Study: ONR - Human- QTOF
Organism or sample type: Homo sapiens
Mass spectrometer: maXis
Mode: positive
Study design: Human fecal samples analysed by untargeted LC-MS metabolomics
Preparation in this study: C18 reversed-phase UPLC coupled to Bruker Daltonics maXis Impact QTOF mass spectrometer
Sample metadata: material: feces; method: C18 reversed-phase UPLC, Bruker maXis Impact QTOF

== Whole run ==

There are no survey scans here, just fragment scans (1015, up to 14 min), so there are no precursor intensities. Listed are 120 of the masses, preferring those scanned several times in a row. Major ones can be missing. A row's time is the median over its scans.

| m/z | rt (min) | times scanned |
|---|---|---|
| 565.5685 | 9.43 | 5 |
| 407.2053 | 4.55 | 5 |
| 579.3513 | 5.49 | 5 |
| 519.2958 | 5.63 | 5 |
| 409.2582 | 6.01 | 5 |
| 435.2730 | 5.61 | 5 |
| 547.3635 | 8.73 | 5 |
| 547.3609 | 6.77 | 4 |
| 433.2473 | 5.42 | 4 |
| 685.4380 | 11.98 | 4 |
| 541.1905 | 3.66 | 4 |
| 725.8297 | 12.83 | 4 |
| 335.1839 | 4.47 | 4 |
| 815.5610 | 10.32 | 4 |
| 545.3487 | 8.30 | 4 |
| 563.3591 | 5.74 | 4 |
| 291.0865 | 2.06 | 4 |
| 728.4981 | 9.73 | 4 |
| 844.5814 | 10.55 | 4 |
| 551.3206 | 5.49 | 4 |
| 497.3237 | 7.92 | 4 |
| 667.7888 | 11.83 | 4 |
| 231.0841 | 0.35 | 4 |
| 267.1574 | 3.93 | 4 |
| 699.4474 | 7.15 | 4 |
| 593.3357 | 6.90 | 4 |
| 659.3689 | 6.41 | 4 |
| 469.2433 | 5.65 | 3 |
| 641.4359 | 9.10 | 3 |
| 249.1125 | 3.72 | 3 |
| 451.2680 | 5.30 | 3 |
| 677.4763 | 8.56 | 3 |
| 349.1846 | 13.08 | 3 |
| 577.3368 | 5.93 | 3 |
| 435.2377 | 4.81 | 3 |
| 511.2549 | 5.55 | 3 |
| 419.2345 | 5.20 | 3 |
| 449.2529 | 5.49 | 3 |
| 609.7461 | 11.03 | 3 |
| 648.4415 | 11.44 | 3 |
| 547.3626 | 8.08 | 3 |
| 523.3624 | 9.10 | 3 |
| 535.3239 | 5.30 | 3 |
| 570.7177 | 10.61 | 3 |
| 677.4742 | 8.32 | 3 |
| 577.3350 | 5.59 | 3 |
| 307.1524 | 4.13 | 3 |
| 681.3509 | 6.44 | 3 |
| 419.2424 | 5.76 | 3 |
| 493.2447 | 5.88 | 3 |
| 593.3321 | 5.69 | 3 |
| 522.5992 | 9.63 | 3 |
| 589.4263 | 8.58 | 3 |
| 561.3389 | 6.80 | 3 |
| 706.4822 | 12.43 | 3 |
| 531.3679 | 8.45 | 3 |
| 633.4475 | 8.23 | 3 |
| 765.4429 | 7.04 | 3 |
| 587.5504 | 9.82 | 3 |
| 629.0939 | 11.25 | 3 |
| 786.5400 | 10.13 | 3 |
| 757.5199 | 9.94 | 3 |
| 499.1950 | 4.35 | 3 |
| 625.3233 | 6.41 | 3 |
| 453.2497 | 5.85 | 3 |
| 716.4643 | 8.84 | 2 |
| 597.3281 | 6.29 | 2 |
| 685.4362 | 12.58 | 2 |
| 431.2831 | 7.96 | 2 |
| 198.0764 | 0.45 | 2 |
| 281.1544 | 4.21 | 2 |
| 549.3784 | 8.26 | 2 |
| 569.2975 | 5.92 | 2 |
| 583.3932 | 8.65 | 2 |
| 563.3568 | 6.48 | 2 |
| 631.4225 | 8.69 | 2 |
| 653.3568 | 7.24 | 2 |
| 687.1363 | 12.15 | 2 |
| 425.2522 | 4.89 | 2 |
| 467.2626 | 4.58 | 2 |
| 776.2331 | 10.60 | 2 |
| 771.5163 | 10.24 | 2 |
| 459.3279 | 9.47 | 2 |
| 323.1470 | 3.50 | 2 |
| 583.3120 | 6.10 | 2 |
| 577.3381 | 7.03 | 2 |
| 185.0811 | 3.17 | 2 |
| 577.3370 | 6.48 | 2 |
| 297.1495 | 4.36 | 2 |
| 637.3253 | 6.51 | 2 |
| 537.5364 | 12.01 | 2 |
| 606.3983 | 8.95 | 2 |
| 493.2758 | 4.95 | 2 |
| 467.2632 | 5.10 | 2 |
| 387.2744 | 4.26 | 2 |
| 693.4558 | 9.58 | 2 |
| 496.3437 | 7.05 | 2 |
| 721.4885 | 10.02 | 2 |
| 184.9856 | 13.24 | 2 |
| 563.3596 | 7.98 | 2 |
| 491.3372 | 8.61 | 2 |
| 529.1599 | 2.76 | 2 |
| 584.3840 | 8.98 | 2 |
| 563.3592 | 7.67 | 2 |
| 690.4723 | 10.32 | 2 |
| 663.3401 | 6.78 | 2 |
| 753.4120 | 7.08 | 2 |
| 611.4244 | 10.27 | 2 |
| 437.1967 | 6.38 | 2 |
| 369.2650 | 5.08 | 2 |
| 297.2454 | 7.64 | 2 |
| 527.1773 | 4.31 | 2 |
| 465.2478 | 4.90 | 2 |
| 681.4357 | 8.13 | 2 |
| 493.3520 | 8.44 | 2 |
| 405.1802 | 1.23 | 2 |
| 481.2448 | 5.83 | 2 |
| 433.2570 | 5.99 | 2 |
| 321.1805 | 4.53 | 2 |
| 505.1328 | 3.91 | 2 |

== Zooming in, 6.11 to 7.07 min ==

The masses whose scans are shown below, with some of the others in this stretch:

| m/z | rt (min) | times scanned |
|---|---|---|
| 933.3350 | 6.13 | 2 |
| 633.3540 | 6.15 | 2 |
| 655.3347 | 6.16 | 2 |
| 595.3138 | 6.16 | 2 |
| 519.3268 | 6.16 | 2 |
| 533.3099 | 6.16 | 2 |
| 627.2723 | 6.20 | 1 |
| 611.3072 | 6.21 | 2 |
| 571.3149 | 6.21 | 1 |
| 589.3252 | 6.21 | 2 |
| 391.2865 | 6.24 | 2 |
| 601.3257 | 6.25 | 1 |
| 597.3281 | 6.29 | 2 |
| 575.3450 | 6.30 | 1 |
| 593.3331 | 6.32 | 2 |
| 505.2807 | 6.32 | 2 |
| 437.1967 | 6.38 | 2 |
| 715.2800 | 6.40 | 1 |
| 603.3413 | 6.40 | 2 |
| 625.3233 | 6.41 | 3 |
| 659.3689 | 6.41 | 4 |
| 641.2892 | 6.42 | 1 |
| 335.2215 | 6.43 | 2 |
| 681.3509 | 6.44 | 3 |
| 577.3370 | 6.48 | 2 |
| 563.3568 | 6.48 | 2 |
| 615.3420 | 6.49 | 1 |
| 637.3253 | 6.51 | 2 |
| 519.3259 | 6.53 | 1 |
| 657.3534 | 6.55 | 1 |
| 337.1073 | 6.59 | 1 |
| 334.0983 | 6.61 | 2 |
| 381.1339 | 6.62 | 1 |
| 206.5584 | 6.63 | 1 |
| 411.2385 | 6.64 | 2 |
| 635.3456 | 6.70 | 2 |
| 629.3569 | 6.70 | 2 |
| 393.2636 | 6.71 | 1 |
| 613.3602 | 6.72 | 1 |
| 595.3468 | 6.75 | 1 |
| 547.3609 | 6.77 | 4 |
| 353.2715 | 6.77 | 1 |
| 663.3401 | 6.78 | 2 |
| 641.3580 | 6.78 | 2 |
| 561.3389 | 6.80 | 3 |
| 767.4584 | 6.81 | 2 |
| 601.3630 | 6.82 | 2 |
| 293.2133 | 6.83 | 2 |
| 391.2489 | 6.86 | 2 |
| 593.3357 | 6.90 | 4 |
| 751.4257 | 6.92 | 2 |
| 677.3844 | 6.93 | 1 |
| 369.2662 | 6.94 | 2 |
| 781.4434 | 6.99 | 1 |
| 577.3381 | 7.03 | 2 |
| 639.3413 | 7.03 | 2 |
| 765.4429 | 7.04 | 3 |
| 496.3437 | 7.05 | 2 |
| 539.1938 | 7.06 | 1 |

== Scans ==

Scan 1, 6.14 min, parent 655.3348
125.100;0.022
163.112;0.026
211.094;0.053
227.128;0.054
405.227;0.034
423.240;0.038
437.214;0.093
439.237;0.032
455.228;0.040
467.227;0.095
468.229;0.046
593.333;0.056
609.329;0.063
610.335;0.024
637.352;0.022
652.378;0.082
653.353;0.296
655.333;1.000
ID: Ion formula probably C31H52NaO13+.
Peak formulas, by exact mass:
- 211.094: C9H16NaO4+
- 593.333: C30H50NaO10+ (CH2O3 lost)
- 609.329: C30H50NaO11+ (CH2O2 lost)
- 655.333: C31H52NaO13+ (precursor)

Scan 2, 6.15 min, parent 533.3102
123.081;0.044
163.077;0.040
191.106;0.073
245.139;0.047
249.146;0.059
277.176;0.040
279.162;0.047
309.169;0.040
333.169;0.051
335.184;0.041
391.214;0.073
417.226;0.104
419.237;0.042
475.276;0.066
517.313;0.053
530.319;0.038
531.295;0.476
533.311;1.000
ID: Not annotated.

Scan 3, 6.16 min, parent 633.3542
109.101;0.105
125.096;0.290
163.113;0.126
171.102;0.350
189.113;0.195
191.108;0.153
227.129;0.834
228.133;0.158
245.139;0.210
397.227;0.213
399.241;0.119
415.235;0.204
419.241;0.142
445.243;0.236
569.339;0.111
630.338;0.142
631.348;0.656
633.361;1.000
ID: Precursor loses CH2O2 + H2O to 569.339.

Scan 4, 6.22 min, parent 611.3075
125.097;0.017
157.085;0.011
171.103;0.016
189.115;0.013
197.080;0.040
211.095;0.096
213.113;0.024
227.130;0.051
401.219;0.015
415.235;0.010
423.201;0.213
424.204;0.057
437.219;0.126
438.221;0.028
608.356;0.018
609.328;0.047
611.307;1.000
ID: Ion formula probably C29H48NaO12+.
Peak formulas, by exact mass:
- 125.097: C8H13O+
- 171.103: C9H15O3+
- 189.115: C9H17O4+
- 227.130: C12H19O4+
- 611.307: C29H48NaO12+ (precursor)

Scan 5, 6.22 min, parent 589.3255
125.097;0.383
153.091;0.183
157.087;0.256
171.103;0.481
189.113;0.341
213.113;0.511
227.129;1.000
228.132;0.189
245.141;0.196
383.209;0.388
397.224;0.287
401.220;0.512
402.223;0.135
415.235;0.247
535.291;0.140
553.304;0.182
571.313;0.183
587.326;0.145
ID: Ion formula probably C29H49O12+.
Peak formulas, by exact mass:
- 125.097: C8H13O+
- 153.091: C9H13O2+
- 157.087: C8H13O3+
- 171.103: C9H15O3+
- 189.113: C9H17O4+
- 213.113: C11H17O4+
- 227.129: C12H19O4+
- 245.141: C12H21O5+
- 383.209: C20H31O7+
- 397.224: C21H33O7+
- 401.220: C20H33O8+
- 415.235: C21H35O8+
- 535.291: C29H43O9+ (3 H2O lost)
- 553.304: C29H45O10+ (2 H2O lost)
- 571.313: C29H47O11+ (H2O lost)

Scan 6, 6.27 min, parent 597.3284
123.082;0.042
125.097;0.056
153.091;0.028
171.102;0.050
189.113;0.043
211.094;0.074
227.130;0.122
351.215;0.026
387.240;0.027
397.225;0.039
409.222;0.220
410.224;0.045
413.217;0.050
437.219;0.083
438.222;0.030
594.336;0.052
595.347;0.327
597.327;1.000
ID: Composition C29H50NaO11+; not identified further. Class: Glycerolipids.
Peak formulas, by exact mass:
- 123.082: C8H11O+
- 125.097: C8H13O+
- 153.091: C9H13O2+
- 171.102: C9H15O3+
- 189.113: C9H17O4+
- 211.094: C9H16NaO4+
- 227.130: C12H19O4+
- 437.219: C21H34NaO8+
- 597.327: C29H50NaO11+ (precursor)

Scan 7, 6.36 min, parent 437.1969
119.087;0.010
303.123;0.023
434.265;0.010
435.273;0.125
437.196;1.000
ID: Ion formula probably C24H30NaO6+. A better scan would help confirm this.

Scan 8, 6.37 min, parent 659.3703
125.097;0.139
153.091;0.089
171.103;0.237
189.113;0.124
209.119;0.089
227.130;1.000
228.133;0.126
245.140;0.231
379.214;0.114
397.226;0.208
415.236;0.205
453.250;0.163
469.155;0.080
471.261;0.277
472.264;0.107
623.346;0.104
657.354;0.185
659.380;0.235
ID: Precursor loses 2 H2O to 623.346. Tentative formulas, best first: C33H55O13+ 0.51; C39H51N2O7+ 0.40. If right, neutral C33H54O13, [M+H]+. If C33H55O13+: assigned ions: 623.346 C33H51O11+, 471.261 C24H39O9+, 453.250 C24H37O8+, 415.236 C21H35O8+, 397.226 C21H33O7+, 379.214 C21H31O6+, 245.140 C12H21O5+, 227.130 C12H19O4+, 209.119 C12H17O3+, 189.113 C9H17O4+, 171.103 C9H15O3+, 153.091 C9H13O2+, 125.097 C8H13O+.

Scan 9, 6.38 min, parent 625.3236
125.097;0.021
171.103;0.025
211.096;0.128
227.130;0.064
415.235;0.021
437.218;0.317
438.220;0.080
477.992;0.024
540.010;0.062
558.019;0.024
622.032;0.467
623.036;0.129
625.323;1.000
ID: Composition C30H50NaO12+; not identified further.

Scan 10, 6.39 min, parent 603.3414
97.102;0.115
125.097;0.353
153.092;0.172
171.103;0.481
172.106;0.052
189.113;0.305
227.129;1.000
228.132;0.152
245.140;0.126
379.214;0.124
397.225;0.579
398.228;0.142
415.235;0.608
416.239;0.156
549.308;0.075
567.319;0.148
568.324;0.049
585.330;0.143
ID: Ion formula probably C30H51O12+.
Peak formulas, by exact mass:
- 97.102: C7H13+
- 125.097: C8H13O+
- 153.092: C9H13O2+
- 171.103: C9H15O3+
- 189.113: C9H17O4+
- 227.129: C12H19O4+
- 245.140: C12H21O5+
- 379.214: C21H31O6+
- 397.225: C21H33O7+
- 415.235: C21H35O8+
- 549.308: C30H45O9+ (3 H2O lost)
- 567.319: C30H47O10+ (2 H2O lost)
- 585.330: C30H49O11+ (H2O lost)

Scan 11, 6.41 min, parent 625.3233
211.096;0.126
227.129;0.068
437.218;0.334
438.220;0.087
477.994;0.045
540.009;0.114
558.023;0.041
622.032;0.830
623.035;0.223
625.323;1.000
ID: Ion formula probably C30H50NaO12+. A better scan would help confirm this.

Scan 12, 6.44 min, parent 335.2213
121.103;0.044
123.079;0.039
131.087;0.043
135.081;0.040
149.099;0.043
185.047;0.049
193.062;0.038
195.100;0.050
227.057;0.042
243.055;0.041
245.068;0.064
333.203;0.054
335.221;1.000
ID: Composition C18H32NaO4+; not identified further. A better scan would help confirm this.

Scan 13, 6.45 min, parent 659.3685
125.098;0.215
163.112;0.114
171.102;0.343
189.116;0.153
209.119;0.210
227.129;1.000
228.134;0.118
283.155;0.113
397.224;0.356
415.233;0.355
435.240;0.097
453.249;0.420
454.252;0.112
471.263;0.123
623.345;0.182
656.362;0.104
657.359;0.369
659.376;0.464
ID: Precursor loses 2 H2O to 623.345.

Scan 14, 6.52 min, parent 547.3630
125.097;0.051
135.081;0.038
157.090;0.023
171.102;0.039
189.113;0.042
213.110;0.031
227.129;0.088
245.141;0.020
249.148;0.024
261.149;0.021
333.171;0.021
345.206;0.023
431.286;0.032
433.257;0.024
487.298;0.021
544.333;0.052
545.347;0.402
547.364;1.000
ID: Ion formula probably C30H52NaO7+. A better scan would help confirm this.

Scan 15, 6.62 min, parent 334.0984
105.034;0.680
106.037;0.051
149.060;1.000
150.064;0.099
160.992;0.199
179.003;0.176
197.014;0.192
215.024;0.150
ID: Unassigned.

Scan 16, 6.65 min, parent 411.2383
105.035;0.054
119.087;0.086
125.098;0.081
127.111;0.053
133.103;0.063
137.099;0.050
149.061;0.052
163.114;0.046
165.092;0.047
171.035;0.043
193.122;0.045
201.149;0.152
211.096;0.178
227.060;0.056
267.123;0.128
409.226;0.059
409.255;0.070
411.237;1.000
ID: Ion formula probably C20H36NaO7+.
Peak formulas, by exact mass:
- 105.035: C7H5O+
- 119.087: C9H11+
- 125.098: C8H13O+
- 127.111: C8H15O+
- 133.103: C10H13+
- 149.061: C9H9O2+
- 163.114: C11H15O+
- 165.092: C10H13O2+
- 201.149: C11H21O3+
- 267.123: C12H20NaO5+
- 411.237: C20H36NaO7+ (precursor)

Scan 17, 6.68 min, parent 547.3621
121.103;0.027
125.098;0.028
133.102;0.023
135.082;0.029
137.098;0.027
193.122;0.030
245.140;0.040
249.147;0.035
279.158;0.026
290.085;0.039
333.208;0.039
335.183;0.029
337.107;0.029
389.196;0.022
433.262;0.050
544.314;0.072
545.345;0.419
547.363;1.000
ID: Ion formula probably C30H52NaO7+. A better scan would help confirm this.

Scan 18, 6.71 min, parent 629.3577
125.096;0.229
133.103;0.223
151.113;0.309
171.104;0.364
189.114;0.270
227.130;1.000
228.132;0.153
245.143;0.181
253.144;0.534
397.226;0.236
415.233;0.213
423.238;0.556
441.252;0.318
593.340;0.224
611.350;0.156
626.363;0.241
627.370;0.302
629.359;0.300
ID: Precursor loses H2O to 611.350, 2 H2O to 593.340. Tentative formulas, best first: C36H50N2NaO6+ 0.08.

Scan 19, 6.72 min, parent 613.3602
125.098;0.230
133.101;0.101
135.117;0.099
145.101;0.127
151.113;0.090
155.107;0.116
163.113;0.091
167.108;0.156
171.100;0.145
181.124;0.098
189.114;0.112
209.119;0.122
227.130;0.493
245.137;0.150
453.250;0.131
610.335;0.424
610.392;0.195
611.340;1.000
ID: Tentative formulas, best first: C32H53O11+ 0.22.

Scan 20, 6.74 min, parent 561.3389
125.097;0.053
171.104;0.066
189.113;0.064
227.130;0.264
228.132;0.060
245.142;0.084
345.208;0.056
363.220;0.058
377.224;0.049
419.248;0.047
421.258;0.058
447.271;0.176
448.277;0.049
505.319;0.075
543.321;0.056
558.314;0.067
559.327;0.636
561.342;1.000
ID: No confident match or formula.

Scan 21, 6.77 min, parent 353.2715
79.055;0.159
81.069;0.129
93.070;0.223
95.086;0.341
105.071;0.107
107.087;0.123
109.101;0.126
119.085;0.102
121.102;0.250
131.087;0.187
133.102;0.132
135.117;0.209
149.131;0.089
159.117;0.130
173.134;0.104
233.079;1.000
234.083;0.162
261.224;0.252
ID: Ion C21H37O4+, likely [M+H]+ of C21H36O4; structure open.
Peak formulas, by exact mass:
- 79.055: C6H7+
- 81.069: C6H9+
- 93.070: C7H9+
- 95.086: C7H11+
- 105.071: C8H9+
- 107.087: C8H11+
- 109.101: C8H13+
- 119.085: C9H11+
- 121.102: C9H13+
- 131.087: C10H11+
- 133.102: C10H13+
- 135.117: C10H15+
- 159.117: C12H15+
- 173.134: C13H17+
- 261.224: C18H29O+ (C3H8O3 lost)

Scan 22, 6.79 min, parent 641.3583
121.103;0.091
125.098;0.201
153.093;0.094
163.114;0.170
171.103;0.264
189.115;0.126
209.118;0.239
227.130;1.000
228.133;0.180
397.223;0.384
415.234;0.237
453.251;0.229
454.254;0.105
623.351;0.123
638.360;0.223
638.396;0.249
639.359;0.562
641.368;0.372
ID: Precursor loses H2O to 623.351. Low-mass fragments fit 121.103 C9H13+.

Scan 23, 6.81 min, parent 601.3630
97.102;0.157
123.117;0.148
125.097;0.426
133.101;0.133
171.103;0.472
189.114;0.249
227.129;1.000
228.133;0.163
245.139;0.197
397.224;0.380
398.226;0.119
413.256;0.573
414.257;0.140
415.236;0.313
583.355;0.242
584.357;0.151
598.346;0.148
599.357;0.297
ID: Precursor loses H2O to 583.355. Low-mass fragments fit 97.102 C7H13+. Tentative formulas, best first: C32H49N4O7+ 0.10; C37H49N2O5+ 0.10.

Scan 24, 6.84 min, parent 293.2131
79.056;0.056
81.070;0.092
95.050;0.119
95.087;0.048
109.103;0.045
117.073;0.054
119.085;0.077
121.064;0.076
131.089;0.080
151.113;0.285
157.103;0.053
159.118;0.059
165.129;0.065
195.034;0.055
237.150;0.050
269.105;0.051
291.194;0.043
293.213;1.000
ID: Ion formula probably C18H29O3+.
Peak formulas, by exact mass:
- 79.056: C6H7+
- 81.070: C6H9+
- 95.050: C6H7O+
- 95.087: C7H11+
- 109.103: C8H13+
- 119.085: C9H11+
- 121.064: C8H9O+
- 151.113: C10H15O+
- 157.103: C12H13+
- 159.118: C12H15+
- 165.129: C11H17O+
- 237.150: C14H21O3+ (C4H8 lost)
- 293.213: C18H29O3+ (precursor)

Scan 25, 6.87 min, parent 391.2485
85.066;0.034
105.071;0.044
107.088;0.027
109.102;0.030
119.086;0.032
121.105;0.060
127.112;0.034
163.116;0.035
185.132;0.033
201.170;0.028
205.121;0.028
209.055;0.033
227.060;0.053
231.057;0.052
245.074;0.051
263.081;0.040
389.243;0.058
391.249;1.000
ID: Ion formula probably C21H36NaO5+. A better scan would help confirm this.

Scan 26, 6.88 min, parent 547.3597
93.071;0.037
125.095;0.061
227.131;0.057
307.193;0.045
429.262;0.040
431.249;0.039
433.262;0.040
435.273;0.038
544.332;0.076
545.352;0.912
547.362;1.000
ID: Ion formula probably C30H52NaO7+. A better scan would help confirm this.

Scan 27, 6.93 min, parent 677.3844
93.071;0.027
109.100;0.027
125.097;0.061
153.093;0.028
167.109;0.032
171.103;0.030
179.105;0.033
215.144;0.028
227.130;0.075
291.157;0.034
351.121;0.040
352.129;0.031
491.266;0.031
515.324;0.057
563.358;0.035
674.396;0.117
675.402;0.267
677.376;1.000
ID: Low-mass fragments fit 93.071 C7H9+.

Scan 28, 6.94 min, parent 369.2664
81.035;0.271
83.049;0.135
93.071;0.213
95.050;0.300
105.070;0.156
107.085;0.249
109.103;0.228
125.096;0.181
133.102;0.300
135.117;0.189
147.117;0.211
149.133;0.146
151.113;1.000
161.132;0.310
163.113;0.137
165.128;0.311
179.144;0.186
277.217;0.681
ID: Likely the lipid MG 18:3;O (C21H36O5, [M+H]+).
Peak formulas, by exact mass:
- 81.035: C5H5O+
- 83.049: C5H7O+
- 93.071: C7H9+
- 95.050: C6H7O+
- 105.070: C8H9+
- 107.085: C8H11+
- 109.103: C8H13+
- 125.096: C8H13O+
- 133.102: C10H13+
- 135.117: C10H15+
- 147.117: C11H15+
- 149.133: C11H17+
- 151.113: C10H15O+
- 161.132: C12H17+
- 163.113: C11H15O+
- 165.128: C11H17O+
- 179.144: C12H19O+
- 277.217: C18H29O2+ (C3H8O3 lost)

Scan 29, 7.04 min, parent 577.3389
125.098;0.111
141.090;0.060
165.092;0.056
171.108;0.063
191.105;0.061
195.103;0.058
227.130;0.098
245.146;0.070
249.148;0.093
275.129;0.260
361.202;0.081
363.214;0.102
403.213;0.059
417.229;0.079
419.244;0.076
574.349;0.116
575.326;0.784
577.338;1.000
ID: No annotation.

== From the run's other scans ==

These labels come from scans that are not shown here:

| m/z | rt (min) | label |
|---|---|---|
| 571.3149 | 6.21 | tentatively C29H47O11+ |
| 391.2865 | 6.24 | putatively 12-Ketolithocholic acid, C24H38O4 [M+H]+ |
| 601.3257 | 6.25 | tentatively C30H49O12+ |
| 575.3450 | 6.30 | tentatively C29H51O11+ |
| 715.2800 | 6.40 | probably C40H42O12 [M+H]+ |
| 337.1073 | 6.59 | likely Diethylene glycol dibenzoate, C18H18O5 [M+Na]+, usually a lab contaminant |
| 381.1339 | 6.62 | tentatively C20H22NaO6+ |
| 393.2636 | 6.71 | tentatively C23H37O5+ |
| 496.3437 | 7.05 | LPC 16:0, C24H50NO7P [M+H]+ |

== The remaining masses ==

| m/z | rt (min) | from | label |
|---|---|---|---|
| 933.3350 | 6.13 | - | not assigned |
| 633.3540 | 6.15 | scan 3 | not assigned |
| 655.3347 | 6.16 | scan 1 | tentatively C31H52NaO13+ |
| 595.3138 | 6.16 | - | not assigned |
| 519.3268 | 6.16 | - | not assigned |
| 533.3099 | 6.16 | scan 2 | not assigned |
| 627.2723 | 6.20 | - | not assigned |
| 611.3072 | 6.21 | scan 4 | tentatively C29H48NaO12+ |
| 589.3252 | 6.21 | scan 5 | tentatively C29H49O12+ |
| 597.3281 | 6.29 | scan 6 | C29H50NaO11+ |
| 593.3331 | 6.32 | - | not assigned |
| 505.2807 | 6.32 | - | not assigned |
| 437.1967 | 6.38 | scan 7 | tentatively C24H30NaO6+ |
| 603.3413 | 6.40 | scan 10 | tentatively C30H51O12+ |
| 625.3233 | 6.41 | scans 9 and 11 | probably C30H50NaO12+ |
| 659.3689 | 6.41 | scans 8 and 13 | not assigned |
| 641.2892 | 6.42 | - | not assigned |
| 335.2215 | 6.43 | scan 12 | probably C18H32NaO4+ |
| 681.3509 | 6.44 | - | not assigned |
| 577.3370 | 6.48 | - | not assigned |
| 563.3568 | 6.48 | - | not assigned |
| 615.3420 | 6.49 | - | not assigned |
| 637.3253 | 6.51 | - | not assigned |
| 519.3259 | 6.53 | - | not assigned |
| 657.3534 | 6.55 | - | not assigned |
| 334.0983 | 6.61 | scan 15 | not assigned |
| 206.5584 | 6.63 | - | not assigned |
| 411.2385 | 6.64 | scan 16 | tentatively C20H36NaO7+ |
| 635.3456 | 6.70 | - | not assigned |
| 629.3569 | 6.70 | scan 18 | not assigned |
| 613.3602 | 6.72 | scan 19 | not assigned |
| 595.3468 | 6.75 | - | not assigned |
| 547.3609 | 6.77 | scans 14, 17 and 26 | tentatively C30H52NaO7+ |
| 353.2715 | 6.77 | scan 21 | probably C21H36O4 [M+H]+ |
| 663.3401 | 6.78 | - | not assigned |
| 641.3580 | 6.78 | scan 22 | not assigned |
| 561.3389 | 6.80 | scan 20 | not assigned |
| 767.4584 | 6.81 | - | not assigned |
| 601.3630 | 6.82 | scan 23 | not assigned |
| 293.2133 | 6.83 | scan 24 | tentatively C18H29O3+ |
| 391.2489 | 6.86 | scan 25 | tentatively C21H36NaO5+ |
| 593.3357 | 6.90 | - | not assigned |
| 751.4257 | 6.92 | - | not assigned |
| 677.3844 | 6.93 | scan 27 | not assigned |
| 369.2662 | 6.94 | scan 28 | likely MG 18:3;O, C21H36O5 [M+H]+ |
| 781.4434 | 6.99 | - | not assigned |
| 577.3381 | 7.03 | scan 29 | not assigned |
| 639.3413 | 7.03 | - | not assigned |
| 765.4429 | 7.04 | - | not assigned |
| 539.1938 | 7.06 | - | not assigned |